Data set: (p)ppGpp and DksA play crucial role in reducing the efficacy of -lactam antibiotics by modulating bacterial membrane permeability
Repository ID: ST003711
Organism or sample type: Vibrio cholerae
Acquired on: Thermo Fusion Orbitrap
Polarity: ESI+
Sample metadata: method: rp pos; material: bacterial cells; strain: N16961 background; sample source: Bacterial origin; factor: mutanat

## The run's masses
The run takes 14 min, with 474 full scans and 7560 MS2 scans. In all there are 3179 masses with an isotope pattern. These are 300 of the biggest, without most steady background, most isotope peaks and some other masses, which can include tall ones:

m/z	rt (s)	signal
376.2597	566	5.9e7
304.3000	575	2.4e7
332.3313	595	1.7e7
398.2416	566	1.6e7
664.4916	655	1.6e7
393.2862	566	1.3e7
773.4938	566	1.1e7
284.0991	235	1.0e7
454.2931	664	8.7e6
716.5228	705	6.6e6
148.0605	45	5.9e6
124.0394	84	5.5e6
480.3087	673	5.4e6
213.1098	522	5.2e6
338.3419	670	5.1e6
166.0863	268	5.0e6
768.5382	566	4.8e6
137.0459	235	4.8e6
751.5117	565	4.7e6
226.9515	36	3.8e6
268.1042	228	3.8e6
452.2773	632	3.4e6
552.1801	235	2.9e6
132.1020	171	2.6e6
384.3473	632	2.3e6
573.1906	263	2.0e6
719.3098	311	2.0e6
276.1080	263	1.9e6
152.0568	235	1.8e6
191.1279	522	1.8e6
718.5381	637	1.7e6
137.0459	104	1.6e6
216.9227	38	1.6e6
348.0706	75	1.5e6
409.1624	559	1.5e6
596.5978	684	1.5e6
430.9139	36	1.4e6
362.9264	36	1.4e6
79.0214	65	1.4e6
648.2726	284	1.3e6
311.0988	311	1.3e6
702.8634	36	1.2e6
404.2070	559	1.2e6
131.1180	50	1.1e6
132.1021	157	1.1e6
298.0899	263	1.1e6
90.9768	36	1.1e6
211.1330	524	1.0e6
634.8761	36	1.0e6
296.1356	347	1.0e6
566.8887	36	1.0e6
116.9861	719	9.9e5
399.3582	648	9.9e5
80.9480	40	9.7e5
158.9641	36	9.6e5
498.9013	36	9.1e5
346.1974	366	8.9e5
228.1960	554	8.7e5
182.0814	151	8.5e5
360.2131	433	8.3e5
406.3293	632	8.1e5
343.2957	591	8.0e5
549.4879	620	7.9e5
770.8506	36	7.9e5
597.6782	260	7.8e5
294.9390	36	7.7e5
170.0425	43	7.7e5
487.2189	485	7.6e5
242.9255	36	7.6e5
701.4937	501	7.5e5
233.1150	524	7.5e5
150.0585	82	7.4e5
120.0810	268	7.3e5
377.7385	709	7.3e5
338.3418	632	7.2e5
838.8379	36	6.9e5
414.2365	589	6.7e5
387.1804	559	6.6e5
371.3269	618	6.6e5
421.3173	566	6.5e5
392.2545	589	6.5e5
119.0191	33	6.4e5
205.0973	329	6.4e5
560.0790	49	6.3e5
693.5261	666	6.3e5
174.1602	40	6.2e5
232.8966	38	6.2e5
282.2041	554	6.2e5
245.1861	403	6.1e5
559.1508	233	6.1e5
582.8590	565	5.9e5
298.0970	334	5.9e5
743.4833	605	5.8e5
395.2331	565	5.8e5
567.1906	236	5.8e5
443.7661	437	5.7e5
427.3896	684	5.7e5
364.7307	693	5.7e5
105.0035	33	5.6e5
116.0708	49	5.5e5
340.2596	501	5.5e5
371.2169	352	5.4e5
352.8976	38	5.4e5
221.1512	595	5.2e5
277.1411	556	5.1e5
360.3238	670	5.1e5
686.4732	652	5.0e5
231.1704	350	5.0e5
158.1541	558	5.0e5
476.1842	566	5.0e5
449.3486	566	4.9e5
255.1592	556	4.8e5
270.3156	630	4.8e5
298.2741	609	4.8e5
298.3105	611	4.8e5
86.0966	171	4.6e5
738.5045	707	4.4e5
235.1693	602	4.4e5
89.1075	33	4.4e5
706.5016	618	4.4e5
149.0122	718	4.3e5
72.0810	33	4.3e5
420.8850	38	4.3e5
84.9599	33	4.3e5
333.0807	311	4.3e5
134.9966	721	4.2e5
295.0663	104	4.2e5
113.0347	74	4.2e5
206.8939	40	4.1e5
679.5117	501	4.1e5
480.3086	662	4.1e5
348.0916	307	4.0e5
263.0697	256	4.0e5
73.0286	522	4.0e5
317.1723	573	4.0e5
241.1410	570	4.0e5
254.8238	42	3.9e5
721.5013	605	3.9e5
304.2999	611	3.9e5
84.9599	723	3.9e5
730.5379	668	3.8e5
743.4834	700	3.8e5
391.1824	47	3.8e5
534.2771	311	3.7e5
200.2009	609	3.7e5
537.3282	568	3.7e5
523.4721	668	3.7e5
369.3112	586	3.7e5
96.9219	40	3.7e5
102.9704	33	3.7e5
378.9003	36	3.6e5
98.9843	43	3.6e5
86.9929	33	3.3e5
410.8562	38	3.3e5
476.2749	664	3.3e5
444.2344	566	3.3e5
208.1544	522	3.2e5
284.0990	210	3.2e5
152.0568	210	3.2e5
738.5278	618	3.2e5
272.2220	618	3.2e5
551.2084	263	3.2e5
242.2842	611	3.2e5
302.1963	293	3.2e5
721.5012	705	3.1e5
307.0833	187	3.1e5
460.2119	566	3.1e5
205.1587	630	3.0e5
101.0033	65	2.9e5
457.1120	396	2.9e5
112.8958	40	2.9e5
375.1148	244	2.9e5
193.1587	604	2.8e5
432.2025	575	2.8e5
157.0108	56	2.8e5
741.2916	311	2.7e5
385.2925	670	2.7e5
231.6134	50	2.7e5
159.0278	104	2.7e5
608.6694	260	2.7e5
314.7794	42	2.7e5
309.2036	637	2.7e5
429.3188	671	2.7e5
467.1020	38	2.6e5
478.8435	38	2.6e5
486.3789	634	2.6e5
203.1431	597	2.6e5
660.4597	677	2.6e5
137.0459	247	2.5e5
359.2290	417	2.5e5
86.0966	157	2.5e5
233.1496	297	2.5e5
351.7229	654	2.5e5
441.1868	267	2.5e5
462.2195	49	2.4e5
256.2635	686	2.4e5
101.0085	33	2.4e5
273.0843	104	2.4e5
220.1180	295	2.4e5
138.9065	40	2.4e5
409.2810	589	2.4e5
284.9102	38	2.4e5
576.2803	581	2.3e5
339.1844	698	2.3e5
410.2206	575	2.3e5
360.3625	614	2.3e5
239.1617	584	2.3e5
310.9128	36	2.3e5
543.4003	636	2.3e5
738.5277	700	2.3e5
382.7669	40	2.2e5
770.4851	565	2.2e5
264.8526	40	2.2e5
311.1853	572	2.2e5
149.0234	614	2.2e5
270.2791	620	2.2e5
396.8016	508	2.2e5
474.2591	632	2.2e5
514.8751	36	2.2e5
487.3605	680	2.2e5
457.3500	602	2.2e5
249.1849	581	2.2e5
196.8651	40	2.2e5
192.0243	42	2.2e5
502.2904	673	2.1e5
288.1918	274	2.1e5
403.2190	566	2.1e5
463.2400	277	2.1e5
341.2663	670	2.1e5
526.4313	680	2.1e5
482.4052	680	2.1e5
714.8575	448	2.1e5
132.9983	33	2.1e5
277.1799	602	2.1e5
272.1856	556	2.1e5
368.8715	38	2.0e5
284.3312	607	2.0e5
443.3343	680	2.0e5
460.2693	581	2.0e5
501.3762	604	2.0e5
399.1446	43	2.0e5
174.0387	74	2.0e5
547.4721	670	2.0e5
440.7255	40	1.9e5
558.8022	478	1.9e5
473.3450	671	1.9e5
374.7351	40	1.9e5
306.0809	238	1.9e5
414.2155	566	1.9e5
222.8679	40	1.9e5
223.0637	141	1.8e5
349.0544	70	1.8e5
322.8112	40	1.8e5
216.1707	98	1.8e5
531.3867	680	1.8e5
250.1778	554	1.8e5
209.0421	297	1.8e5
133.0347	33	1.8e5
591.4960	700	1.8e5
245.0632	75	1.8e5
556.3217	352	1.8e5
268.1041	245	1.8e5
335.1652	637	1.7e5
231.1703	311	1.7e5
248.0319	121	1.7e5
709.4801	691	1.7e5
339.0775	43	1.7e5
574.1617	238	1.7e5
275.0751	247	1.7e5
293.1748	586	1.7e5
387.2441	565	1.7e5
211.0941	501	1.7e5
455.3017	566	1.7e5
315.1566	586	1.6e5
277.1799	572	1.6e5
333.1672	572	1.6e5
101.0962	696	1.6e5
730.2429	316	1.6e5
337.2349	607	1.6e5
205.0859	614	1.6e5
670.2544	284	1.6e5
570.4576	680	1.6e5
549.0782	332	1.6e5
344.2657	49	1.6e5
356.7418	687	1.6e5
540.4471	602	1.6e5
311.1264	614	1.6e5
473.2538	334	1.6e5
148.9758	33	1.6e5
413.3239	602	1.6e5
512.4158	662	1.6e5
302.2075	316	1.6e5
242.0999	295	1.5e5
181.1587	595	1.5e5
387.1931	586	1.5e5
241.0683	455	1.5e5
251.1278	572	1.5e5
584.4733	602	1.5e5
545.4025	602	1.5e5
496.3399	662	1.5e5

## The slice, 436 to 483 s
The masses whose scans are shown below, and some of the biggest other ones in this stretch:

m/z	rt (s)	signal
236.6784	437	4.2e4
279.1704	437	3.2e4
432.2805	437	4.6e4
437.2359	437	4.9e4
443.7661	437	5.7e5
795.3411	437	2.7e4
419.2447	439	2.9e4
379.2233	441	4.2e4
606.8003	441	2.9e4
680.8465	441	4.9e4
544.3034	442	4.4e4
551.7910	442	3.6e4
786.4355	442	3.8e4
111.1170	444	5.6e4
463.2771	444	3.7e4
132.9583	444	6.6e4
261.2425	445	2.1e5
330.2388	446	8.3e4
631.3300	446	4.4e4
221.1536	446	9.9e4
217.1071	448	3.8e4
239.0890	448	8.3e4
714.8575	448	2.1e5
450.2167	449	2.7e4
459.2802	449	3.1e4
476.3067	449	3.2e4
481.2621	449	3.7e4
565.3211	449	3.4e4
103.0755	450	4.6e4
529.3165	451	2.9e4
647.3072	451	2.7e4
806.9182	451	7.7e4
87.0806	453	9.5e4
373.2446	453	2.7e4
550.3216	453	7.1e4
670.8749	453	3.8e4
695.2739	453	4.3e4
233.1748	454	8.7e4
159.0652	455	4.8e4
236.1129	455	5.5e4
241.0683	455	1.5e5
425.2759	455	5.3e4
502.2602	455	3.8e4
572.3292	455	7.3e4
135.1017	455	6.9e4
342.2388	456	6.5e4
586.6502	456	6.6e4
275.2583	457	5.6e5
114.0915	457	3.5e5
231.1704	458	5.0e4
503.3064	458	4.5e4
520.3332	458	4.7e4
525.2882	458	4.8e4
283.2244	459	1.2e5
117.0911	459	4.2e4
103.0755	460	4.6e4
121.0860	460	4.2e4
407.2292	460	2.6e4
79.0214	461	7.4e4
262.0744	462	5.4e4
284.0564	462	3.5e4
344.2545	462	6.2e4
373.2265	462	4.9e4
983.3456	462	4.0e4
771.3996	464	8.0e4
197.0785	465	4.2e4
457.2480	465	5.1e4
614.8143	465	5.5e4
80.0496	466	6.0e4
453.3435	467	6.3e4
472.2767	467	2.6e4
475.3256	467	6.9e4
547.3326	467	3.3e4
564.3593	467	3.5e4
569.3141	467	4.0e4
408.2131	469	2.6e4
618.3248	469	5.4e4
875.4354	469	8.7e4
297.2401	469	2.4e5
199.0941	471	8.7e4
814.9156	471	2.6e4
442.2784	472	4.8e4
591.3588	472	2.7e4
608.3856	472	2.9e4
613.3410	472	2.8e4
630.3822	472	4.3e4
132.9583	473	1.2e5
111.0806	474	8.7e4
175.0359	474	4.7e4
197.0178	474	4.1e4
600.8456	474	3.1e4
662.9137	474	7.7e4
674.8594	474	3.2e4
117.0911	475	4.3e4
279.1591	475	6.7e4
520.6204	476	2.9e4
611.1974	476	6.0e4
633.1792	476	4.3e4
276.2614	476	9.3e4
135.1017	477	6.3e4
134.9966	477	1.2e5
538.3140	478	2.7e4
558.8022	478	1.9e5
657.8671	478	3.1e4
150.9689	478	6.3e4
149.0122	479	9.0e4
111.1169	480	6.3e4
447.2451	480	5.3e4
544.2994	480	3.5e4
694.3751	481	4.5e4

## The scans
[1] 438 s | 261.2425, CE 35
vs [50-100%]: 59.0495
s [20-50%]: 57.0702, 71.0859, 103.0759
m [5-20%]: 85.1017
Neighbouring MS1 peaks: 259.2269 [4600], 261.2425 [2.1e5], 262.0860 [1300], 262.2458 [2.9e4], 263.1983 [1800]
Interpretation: Likely formula C15H32O3 ([M+H]+, ion C15H33O3+). Likely class: Organooxygen compounds.
Annotated peaks:
103.0759 C5H11O2+
85.1017 C6H13+
71.0859 C5H11+
59.0495 C3H7O+
57.0702 C4H9+
Structure candidates for C15H32O3 [M+H]+, most likely first:
1-[2-(2-methoxyethoxy)ethoxy]decane, CCCCCCCCCCOCCOCCOC: 0.45
other: 0.55

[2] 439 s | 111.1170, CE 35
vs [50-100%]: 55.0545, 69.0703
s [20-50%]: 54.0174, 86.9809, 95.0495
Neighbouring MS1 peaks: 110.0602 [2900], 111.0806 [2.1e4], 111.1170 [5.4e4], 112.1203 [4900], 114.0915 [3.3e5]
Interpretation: Composition C8H15+; not identified further.
Annotated peaks:
69.0703 C5H9+
55.0545 C4H7+

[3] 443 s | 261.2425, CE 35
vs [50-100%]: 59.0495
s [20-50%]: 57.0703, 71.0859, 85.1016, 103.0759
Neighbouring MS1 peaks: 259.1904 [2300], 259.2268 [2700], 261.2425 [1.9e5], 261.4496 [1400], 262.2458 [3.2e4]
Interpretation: Likely formula C15H32O3 ([M+H]+, ion C15H33O3+). Likely class: Organooxygen compounds.
Annotated peaks:
103.0759 C5H11O2+
85.1016 C6H13+
71.0859 C5H11+
59.0495 C3H7O+
57.0703 C4H9+
Structure candidates for C15H32O3 [M+H]+, most likely first:
1-[2-(2-methoxyethoxy)ethoxy]decane, CCCCCCCCCCOCCOCCOC: 0.45
other: 0.55

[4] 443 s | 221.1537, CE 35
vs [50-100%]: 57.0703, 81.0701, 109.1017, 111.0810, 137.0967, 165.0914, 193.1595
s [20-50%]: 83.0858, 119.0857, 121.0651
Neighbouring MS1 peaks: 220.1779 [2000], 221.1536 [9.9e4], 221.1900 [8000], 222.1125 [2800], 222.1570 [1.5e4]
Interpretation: Composition C14H21O2+; not identified further.
Annotated peaks:
193.1595 C13H21O+
165.0914 C10H13O2+
137.0967 C9H13O+
121.0651 C8H9O+
119.0857 C9H11+
111.0810 C7H11O+
109.1017 C8H13+
83.0858 C6H11+
81.0701 C6H9+
57.0703 C4H9+

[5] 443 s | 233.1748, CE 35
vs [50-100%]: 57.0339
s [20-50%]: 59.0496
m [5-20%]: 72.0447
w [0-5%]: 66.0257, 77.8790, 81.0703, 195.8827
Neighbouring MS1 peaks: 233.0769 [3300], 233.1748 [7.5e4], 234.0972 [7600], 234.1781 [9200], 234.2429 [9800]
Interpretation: Composition C12H25O4+; not identified further.
Annotated peaks:
81.0703 C6H9+
59.0496 C3H7O+
57.0339 C3H5O+
Structure candidates, most likely first:
C=CCOCC(C)OCC(C)OCC(C)O as [M+H]+: 0.05
Tetrapropylene glycol, CC(O)COC(C)COC(C)COC(C)CO as [M+H-H2O]+: 0.05
other: 0.90

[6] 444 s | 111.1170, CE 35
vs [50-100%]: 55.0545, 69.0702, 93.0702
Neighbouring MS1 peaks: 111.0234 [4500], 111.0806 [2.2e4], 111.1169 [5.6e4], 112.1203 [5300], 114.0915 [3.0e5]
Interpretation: Composition C8H15+; not identified further.
Annotated peaks:
69.0702 C5H9+
55.0545 C4H7+

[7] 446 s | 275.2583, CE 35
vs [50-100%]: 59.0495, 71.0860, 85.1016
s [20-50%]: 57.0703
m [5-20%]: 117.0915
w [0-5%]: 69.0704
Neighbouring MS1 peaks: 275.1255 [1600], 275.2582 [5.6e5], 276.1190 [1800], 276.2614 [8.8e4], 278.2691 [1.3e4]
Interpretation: Likely formula C16H34O3 ([M+H]+, ion C16H35O3+).
Annotated peaks:
117.0915 C6H13O2+
85.1016 C6H13+
71.0860 C5H11+
69.0704 C5H9+
59.0495 C3H7O+
57.0703 C4H9+
Structure candidates for C16H34O3 [M+H]+, most likely first:
1-(1-decoxypropan-2-yloxy)propan-2-ol, CCCCCCCCCCOCC(C)OCC(C)O: 0.11
CC(C)CCCC(C)CCOCC(C)OCC(C)O (in silico): 0.08
other: 0.81

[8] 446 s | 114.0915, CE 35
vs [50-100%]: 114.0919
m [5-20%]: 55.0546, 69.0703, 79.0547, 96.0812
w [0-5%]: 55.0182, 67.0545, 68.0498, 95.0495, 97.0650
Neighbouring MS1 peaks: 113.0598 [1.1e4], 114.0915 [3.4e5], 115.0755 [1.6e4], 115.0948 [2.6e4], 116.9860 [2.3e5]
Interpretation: Composition C6H12NO+; not identified further.
Annotated peaks:
114.0919 precursor
97.0650 C6H9O+
96.0812 C6H10N+
79.0547 C6H7+
69.0703 C5H9+
68.0498 C4H6N+
67.0545 C5H7+
55.0546 C4H7+
55.0182 C3H3O+

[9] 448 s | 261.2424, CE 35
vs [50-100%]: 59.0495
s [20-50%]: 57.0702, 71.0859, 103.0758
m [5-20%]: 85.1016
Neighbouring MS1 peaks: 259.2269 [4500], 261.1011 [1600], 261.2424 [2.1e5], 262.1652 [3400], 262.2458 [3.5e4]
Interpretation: Likely formula C15H32O3 ([M+H]+, ion C15H33O3+). Likely class: Organooxygen compounds.
Annotated peaks:
103.0758 C5H11O2+
85.1016 C6H13+
71.0859 C5H11+
59.0495 C3H7O+
57.0702 C4H9+
Structure candidates for C15H32O3 [M+H]+, most likely first:
1-[2-(2-methoxyethoxy)ethoxy]decane, CCCCCCCCCCOCCOCCOC: 0.45
other: 0.55

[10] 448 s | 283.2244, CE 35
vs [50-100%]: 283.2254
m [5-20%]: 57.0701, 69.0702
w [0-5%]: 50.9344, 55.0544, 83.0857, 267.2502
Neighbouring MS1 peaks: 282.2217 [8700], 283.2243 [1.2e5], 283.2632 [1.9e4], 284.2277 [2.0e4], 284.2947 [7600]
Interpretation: Likely formula C15H32O3 ([M+Na]+, ion C15H32NaO3+). Likely class: Organooxygen compounds. Another ion of the same compound would help confirm this.
Annotated peaks:
283.2254 precursor
83.0857 C6H11+
69.0702 C5H9+
57.0701 C4H9+
55.0544 C4H7+

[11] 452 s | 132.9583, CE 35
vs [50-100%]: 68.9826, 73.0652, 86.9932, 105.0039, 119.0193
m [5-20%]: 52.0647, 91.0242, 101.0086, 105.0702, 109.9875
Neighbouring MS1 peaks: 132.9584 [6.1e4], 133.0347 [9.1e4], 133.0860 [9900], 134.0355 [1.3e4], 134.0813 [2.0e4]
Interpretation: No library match. No formula scored well. The spectrum may be mixed.

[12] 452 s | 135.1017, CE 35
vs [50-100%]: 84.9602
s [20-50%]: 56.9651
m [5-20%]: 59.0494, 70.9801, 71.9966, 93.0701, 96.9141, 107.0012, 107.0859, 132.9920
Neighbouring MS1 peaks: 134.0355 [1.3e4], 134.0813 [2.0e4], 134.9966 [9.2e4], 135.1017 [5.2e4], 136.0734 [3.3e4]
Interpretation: Best ion formula, uncertain: C6H15O3+. Some main peaks are unassigned, so the spectrum may be mixed. The spectrum may be mixed.

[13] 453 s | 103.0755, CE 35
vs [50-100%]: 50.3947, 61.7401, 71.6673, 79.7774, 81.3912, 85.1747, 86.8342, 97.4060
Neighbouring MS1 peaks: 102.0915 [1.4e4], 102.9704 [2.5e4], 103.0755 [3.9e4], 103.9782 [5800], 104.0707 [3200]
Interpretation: Best ion formula, uncertain: C5H11O2+. This scan alone may not settle the call. Some main peaks are unassigned, so the spectrum may be mixed.

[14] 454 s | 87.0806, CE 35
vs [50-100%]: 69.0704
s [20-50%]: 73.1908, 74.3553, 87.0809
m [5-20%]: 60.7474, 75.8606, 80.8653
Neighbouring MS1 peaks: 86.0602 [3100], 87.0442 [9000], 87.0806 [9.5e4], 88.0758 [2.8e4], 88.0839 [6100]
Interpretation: Composition C5H11O+; not identified further. This scan alone may not settle the call.
Annotated peaks:
87.0809 precursor
69.0704 C5H9+
Structure candidates for C5H10O [M+H]+, most likely first:
Cyclopentanol, OC1CCCC1: 0.13
2-methyl-3-buten-2-ol, C=CC(C)(C)O: 0.04
2-Methyltetrahydrofuran, CC1CCCO1: 0.03
other: 0.80

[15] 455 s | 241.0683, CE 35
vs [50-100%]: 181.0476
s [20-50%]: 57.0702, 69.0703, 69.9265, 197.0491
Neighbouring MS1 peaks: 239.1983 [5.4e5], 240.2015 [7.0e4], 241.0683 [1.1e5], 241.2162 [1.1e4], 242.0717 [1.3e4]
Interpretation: Best ion formula, uncertain: C9H14NaO6+.
Annotated peaks:
181.0476 C7H10NaO4+
69.0703 C5H9+
57.0702 C4H9+
Structure candidates for C9H14O6 [M+Na]+, most likely first:
triacetin, CC(=O)OCC(COC(C)=O)OC(C)=O: 0.41
other: 0.59

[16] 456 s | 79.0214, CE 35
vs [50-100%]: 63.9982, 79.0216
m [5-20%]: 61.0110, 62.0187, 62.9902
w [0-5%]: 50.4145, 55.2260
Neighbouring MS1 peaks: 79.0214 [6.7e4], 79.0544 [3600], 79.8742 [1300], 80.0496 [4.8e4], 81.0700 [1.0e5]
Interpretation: Dimethyl sulfoxide, C[S+](C)[O-]; C2H6OS, [M+H]+. No standard was run.
Annotated peaks:
79.0216 precursor
62.9902 CH3OS+
61.0110 C2H5S+
Structure candidates for C2H6OS [M+H]+, most likely first:
Dimethyl sulfoxide, C[S+](C)[O-]: 0.90
other: 0.10

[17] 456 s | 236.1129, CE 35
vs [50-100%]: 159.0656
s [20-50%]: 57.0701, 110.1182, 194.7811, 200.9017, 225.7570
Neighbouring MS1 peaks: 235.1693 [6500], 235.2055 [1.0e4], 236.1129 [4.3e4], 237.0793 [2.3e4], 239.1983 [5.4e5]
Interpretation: Tentatively triacetin, CC(=O)OCC(COC(C)=O)OC(C)=O (C9H14O6, [M+NH4]+).
Annotated peaks:
159.0656 C7H11O4+
57.0701 C4H9+
Structure candidates for C9H14O6 [M+NH4]+, most likely first:
triacetin, CC(=O)OCC(COC(C)=O)OC(C)=O: 0.51
other: 0.49

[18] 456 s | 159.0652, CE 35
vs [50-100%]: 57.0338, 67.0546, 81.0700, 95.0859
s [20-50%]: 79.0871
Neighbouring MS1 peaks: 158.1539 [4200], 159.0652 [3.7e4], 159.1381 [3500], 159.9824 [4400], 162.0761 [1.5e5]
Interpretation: Appears at about the same time as scan 17, which has this ion among its fragments, so it may be a piece broken off in the ion source. From this scan alone: Likely formula C7H10O4 ([M+H]+, ion C7H11O4+).
Annotated peaks:
81.0700 C6H9+
67.0546 C5H7+
57.0338 C3H5O+
Structure candidates, most likely first:
2,5-dioxoheptanoic acid, CCC(=O)CCC(=O)C(=O)O as [M+H]+ (in silico): 0.07
Glyceryl diacetate, CC(=O)OCC(CO)OC(C)=O as [M+H-H2O]+: 0.04
4,5-dioxoheptanoic acid, CCC(=O)C(=O)CCC(=O)O as [M+H]+: 0.03
other: 0.86

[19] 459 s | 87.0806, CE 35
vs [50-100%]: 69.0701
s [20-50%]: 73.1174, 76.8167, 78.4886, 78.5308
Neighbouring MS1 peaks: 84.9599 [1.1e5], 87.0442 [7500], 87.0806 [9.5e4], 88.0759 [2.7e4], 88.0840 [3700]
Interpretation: Composition C5H11O+; not identified further. This scan alone may not settle the call.
Annotated peaks:
69.0701 C5H9+
Structure candidates for C5H10O [M+H]+, most likely first:
Cyclopentanol, OC1CCCC1: 0.28
2-methyl-3-buten-2-ol, C=CC(C)(C)O: 0.05
3-Methyl-3-buten-2-ol, (R)-, C=C(C)C(C)O: 0.03
other: 0.64

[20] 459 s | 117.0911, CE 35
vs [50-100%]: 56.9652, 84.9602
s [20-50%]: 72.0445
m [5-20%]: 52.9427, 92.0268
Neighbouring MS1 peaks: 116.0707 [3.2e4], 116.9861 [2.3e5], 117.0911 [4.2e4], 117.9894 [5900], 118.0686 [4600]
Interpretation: Best ion formula, uncertain: C6H13O2+. May be an in-source fragment. Some main peaks are unassigned, so the spectrum may be mixed. The spectrum may be mixed.

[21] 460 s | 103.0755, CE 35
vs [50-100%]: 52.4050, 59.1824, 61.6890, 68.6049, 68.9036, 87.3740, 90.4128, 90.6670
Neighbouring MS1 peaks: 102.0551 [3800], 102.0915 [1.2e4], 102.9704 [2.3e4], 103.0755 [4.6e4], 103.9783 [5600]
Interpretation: Composition C5H11O2+; not identified further. This scan alone may not settle the call. Some main peaks are unassigned, so the spectrum may be mixed.

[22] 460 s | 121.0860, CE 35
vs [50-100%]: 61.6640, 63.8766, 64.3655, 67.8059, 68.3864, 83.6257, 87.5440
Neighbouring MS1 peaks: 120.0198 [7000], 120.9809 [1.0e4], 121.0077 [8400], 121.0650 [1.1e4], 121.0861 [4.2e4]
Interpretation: Best ion formula, uncertain: C5H13O3+. This scan alone may not settle the call. Some main peaks are unassigned, so the spectrum may be mixed. The spectrum may be mixed.

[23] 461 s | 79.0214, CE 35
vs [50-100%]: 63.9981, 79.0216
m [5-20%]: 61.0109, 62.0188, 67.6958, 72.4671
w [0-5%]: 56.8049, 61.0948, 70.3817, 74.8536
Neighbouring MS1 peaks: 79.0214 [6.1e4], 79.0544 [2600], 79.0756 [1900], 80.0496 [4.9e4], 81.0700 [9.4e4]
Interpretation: Dimethyl sulfoxide, C[S+](C)[O-]; C2H6OS, [M+H]+. No standard was run.
Annotated peaks:
79.0216 precursor
61.0109 C2H5S+
Structure candidates for C2H6OS [M+H]+, most likely first:
Dimethyl sulfoxide, C[S+](C)[O-]: 0.90
other: 0.10

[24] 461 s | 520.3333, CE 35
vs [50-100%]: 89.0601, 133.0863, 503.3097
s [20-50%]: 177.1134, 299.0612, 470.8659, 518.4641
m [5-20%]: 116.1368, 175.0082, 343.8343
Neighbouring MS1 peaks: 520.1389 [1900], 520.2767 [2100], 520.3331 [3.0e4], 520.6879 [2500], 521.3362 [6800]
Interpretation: [M+NH4]+ of C22H46O12, probably undecaethylene glycol, OCCOCCOCCOCCOCCOCCOCCOCCOCCOCCOCCO.
Annotated peaks:
503.3097 C22H47O12+
177.1134 C8H17O4+ (piece *CCOCCOCCOCCO)
133.0863 C6H13O3+ (piece *CCOCCOCCO)
89.0601 C4H9O2+ (piece *CCOCCO)
Structure candidates for C22H46O12 [M+NH4]+, most likely first:
undecaethylene glycol, OCCOCCOCCOCCOCCOCCOCCOCCOCCOCCOCCO: 0.76
other: 0.24

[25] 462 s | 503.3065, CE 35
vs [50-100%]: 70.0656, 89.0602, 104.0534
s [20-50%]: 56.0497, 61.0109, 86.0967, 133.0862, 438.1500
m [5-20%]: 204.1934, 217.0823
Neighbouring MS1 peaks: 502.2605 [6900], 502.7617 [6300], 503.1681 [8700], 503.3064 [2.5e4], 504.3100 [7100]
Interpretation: Elutes with scan 24, and together they fit one molecule, C22H46O12, as [M+NH4]+ there and [M+H]+ here. From this scan alone: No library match. No formula scored well. Small ions: 133.0862 C6H13O3+, 89.0602 C4H9O2+, 86.0967 C5H12N+, 70.0656 C4H8N+, 56.0497 C3H6N+. Possible markers: 133.0862 (polyethylene glycol unit), 89.0602 (polyethylene glycol unit), 86.0967 (leucine or isoleucine immonium). The spectrum may be mixed.

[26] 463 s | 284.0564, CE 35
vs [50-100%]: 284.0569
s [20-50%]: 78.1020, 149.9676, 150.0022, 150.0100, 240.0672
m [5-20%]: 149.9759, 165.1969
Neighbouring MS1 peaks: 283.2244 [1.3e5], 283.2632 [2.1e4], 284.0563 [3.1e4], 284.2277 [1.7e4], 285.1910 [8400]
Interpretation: Composition C10H15NNaO5S+; not identified further. Another ion of the same compound would help confirm this.

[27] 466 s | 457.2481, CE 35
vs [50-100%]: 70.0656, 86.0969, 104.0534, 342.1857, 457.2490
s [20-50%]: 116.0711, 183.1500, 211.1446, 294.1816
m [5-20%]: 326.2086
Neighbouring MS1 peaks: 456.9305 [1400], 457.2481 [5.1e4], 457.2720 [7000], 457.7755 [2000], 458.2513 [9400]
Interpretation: Likely formula C21H36N4O5S ([M+H]+, ion C21H37N4O5S+).
Annotated peaks:
457.2490 precursor
342.1857 C16H28N3O3S+
326.2086 C16H28N3O4+
294.1816 C15H24N3O3+
211.1446 C11H19N2O2+
183.1500 C10H19N2O+
116.0711 C5H10NO2+
104.0534 C4H10NS+
86.0969 C5H12N+
70.0656 C4H8N+

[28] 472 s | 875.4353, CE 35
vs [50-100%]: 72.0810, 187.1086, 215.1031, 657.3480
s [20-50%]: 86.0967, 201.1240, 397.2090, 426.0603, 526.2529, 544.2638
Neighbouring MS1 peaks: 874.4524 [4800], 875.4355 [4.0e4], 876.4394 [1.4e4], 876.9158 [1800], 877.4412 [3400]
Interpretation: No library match. No formula scored well. Small ions: 86.0967 C5H12N+, 72.0810 C4H10N+. Possible markers: 86.0967 (leucine or isoleucine immonium).

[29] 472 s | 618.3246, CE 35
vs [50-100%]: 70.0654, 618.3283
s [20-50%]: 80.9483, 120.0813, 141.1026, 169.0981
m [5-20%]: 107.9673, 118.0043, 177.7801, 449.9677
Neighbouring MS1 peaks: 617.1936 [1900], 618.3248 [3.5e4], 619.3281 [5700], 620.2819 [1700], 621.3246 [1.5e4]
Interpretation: Best ion formula, uncertain: C29H44N7O8+. This scan alone may not settle the call.
Annotated peaks:
618.3283 precursor
169.0981 C8H13N2O2+
141.1026 C7H13N2O+
120.0813 C8H10N+
70.0654 C4H8N+

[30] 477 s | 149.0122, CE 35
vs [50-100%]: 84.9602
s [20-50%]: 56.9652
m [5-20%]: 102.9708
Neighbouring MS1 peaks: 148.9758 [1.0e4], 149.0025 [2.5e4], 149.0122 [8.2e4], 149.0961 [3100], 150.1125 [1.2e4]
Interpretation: Reads as calcium adduct ion (CaC3H9O4+).

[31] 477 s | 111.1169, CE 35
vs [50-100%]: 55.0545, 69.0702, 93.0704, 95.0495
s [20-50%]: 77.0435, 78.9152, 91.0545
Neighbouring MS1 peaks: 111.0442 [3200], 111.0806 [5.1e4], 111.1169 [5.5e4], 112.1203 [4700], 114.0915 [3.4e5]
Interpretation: Composition C8H15+; not identified further.

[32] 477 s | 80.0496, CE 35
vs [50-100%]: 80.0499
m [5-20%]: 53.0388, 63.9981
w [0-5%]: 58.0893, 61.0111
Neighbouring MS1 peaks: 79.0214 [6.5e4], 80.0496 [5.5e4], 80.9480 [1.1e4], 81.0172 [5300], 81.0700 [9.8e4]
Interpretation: Best ion formula, uncertain: C5H6N+.

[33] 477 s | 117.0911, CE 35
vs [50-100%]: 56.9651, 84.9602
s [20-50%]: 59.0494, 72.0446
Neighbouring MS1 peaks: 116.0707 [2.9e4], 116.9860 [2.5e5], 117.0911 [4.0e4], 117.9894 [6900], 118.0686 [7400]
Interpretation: Likely formula C6H12O2 ([M+H]+, ion C6H13O2+). Some main peaks are unassigned, so the spectrum may be mixed. The spectrum may be mixed.

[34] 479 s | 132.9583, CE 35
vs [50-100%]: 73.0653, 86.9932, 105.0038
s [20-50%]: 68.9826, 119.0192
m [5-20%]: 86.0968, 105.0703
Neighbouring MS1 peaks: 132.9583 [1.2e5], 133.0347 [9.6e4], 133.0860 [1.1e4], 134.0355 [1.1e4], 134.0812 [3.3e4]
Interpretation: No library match. No formula scored well.

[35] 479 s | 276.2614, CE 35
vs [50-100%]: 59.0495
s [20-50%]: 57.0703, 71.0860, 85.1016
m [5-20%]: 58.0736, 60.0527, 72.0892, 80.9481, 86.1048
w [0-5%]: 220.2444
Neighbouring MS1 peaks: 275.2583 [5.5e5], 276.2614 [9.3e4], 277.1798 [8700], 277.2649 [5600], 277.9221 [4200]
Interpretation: Likely formula C16H34O3 ([M+H]+, ion C16H35O3+). What was isolated is the M+1 isotope of that ion.

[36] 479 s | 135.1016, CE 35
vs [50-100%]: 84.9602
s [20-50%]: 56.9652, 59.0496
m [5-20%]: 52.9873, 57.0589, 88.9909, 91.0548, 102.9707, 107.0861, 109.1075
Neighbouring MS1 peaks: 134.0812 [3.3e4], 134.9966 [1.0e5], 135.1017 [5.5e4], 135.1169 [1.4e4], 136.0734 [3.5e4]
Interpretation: Best ion formula, uncertain: C6H15O3+. Some main peaks are unassigned, so the spectrum may be mixed. The spectrum may be mixed.

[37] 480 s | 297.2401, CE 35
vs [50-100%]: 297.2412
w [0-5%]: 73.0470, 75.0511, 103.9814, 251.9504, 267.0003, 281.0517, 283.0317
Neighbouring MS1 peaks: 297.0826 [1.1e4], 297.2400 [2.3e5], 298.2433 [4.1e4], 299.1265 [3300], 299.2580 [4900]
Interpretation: Composition C16H34NaO3+; not identified further. Another ion of the same compound would help confirm this.

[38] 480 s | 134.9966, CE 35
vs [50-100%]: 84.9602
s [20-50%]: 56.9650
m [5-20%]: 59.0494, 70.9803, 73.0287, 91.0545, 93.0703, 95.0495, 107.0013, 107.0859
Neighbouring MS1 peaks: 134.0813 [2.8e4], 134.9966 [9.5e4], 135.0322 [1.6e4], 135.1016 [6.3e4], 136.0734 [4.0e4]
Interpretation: Likely metal adduct ion. The spectrum may be mixed.

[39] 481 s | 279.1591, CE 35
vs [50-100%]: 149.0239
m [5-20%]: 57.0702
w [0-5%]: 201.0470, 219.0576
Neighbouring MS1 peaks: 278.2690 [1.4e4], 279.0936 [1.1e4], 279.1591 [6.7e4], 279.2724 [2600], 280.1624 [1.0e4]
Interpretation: [M+H]+ of C16H22O4; probably Dibutyl phthalate, CCCCOC(=O)c1ccccc1C(=O)OCCCC or a near isomer. Likely class: Benzene and substituted derivatives.
Annotated peaks:
149.0239 C8H5O3+
57.0702 C4H9+

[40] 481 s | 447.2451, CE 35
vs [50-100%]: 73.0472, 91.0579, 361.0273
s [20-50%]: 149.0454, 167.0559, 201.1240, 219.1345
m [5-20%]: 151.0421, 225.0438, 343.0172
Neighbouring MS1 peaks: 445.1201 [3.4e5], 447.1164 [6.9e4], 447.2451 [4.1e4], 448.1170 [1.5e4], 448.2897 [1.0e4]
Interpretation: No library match. No formula scored well. Small ions: 149.0454 C5H9O5+. The spectrum may be mixed.

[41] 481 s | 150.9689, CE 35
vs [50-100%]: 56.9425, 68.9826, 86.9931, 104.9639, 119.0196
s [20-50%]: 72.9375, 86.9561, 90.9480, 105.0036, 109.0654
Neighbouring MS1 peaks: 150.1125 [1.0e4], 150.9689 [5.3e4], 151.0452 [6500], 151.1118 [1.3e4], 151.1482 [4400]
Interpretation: Reads as iron adduct ion (FeC2H7O4+).

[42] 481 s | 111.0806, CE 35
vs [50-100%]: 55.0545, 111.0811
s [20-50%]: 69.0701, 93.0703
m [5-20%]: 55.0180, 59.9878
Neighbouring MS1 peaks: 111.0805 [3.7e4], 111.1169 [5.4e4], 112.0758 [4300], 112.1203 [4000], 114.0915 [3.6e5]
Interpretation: Composition C7H11O+; not identified further. The spectrum may be mixed.
Annotated peaks:
111.0811 precursor
93.0703 C7H9+
69.0701 C5H9+
55.0545 C4H7+
55.0180 C3H3O+
Structure candidates, most likely first:
5-propyloxolan-2-one, CCCC1CCC(=O)O1 as [M+H-H2O]+: 0.27
1-(4-methylcyclobut-2-en-1-yl)ethanone, CC(=O)C1C=CC1C as [M+H]+: 0.05
1-(3-methylcyclobut-2-en-1-yl)ethanone, CC(=O)C1C=C(C)C1 as [M+H]+: 0.05
other: 0.63

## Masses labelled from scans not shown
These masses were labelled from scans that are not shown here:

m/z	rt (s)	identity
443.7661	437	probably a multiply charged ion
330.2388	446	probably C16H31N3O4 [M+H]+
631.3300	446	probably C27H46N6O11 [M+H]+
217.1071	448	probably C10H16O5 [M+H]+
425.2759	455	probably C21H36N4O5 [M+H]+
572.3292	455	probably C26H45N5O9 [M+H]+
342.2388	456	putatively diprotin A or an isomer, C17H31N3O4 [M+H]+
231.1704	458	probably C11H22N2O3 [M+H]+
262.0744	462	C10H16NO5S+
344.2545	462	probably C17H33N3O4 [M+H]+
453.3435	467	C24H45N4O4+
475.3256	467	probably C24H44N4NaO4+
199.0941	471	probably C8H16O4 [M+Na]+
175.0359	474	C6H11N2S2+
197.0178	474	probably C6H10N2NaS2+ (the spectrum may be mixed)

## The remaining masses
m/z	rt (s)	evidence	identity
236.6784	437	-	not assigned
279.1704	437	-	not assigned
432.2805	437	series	likely a PEG-type polymer or detergent, in a series 44.026 Da apart in neutral mass
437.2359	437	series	likely a PEG-type polymer or detergent, in a series 44.026 Da apart in neutral mass
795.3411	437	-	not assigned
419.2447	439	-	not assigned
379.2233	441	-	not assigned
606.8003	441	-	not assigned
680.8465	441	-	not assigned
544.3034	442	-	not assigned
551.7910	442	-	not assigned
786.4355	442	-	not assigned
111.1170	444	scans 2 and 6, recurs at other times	C8H15+ (perhaps background, or a peak's tail)
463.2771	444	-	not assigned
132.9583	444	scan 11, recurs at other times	not assigned (perhaps background, or a peak's tail)
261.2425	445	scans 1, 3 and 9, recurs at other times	probably C15H32O3 [M+H]+ (perhaps background, or a peak's tail)
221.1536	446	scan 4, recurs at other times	C14H21O2+ (perhaps background, or a peak's tail)
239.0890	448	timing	probably [M+Na]+ of the molecule that gives 217.1071 (C10H16O5)
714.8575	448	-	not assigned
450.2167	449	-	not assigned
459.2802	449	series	likely a PEG-type polymer or detergent, in a series 44.026 Da apart in neutral mass
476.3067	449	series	likely a PEG-type polymer or detergent, in a series 44.026 Da apart in neutral mass
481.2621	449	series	likely a PEG-type polymer or detergent, in a series 44.026 Da apart in neutral mass
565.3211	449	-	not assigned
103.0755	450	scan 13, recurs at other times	tentatively C5H11O2+ (the spectrum may be mixed) (perhaps background, or a peak's tail)
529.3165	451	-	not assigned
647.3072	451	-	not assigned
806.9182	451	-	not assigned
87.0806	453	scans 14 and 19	probably C5H11O+
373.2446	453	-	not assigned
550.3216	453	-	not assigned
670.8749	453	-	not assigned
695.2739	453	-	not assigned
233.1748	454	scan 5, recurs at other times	C12H25O4+ (perhaps background, or a peak's tail)
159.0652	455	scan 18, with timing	C7H11O4+, probably an in-source fragment of the molecule that gives 236.1129 (tentatively triacetin)
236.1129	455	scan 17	tentatively triacetin, C9H14O6 [M+NH4]+
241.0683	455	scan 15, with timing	probably [M+Na]+ of the molecule that gives 236.1129 (tentatively triacetin)
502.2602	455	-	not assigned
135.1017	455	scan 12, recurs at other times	tentatively C6H15O3+ (the spectrum may be mixed) (perhaps background, or a peak's tail)
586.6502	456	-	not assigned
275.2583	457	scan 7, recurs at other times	probably C16H34O3 [M+H]+ (perhaps background, or a peak's tail)
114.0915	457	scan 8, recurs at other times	C6H12NO+ (perhaps background, or a peak's tail)
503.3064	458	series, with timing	probably [M+H]+ of the molecule that gives 520.3332 (likely undecaethylene glycol), usually a lab contaminant
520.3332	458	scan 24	likely undecaethylene glycol, C22H46O12 [M+NH4]+, usually a lab contaminant
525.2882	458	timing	probably [M+Na]+ of the molecule that gives 520.3332 (likely undecaethylene glycol), usually a lab contaminant
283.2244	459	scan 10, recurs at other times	probably C15H32O3 [M+Na]+ (perhaps background, or a peak's tail)
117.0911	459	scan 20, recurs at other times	tentatively C6H13O2+ (the spectrum may be mixed) (perhaps background, or a peak's tail)
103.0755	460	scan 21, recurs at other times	probably C5H11O2+ (the spectrum may be mixed) (perhaps background, or a peak's tail)
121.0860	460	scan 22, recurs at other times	tentatively C5H13O3+ (the spectrum may be mixed) (perhaps background, or a peak's tail)
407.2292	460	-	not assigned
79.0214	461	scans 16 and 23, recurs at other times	Dimethyl sulfoxide, C2H6OS [M+H]+, usually a lab contaminant (perhaps background, or a peak's tail)
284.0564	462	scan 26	probably C10H15NNaO5S+
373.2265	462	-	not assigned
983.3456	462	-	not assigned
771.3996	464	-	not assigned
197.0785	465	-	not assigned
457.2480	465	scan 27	probably C21H36N4O5S [M+H]+
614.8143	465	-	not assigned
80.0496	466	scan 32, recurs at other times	tentatively C5H6N+ (perhaps background, or a peak's tail)
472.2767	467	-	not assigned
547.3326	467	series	likely a PEG-type polymer or detergent, in a series 44.026 Da apart in neutral mass
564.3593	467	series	likely a PEG-type polymer or detergent, in a series 44.026 Da apart in neutral mass
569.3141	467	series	likely a PEG-type polymer or detergent, in a series 44.026 Da apart in neutral mass
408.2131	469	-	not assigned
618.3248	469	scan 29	tentatively C29H44N7O8+
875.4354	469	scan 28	not assigned
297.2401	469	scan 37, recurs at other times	probably C16H34NaO3+ (perhaps background, or a peak's tail)
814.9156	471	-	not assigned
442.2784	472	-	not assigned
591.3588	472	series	likely a PEG-type polymer or detergent, in a series 44.026 Da apart in neutral mass
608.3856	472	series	likely a PEG-type polymer or detergent, in a series 44.026 Da apart in neutral mass
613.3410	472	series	likely a PEG-type polymer or detergent, in a series 44.026 Da apart in neutral mass
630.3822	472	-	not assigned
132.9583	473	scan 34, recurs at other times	not assigned (perhaps background, or a peak's tail)
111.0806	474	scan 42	C7H11O+ (the spectrum may be mixed)
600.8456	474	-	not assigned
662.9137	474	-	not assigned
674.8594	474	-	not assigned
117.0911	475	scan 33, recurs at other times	probably C6H12O2 [M+H]+ (the spectrum may be mixed) (perhaps background, or a peak's tail)
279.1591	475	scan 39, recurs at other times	likely Dibutyl phthalate or an isomer, C16H22O4 [M+H]+, usually a lab contaminant (perhaps background, or a peak's tail)
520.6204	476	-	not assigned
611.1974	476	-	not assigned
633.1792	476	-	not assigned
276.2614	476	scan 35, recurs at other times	perhaps an isotope peak of C16H35O3+ (perhaps background, or a peak's tail)
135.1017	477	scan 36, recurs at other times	tentatively C6H15O3+ (the spectrum may be mixed) (perhaps background, or a peak's tail)
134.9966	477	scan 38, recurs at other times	probably a metal adduct ion (perhaps background, or a peak's tail)
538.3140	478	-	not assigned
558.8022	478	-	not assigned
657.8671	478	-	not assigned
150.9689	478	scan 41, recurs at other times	probably an iron adduct ion (perhaps background, or a peak's tail)
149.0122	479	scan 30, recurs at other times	probably a calcium adduct ion (perhaps background, or a peak's tail)
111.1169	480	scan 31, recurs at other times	probably C8H15+ (perhaps background, or a peak's tail)
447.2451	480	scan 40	not assigned
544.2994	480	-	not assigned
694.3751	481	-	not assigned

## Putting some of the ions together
- At 448 s, 2 masses probably come from one molecule, C10H16O5: 217.1071 [M+H]+ and 239.0890 [M+Na]+.
- At 455 s, 3 masses probably come from one molecule, tentatively triacetin (C9H14O6): 236.1129 [M+NH4]+, 241.0683 [M+Na]+ and 159.0652 fragment.
- At 458 s, 3 masses probably come from one molecule, likely undecaethylene glycol (C22H46O12), usually a lab contaminant: 520.3332 [M+NH4]+, 503.3064 [M+H]+ and 525.2882 [M+Na]+.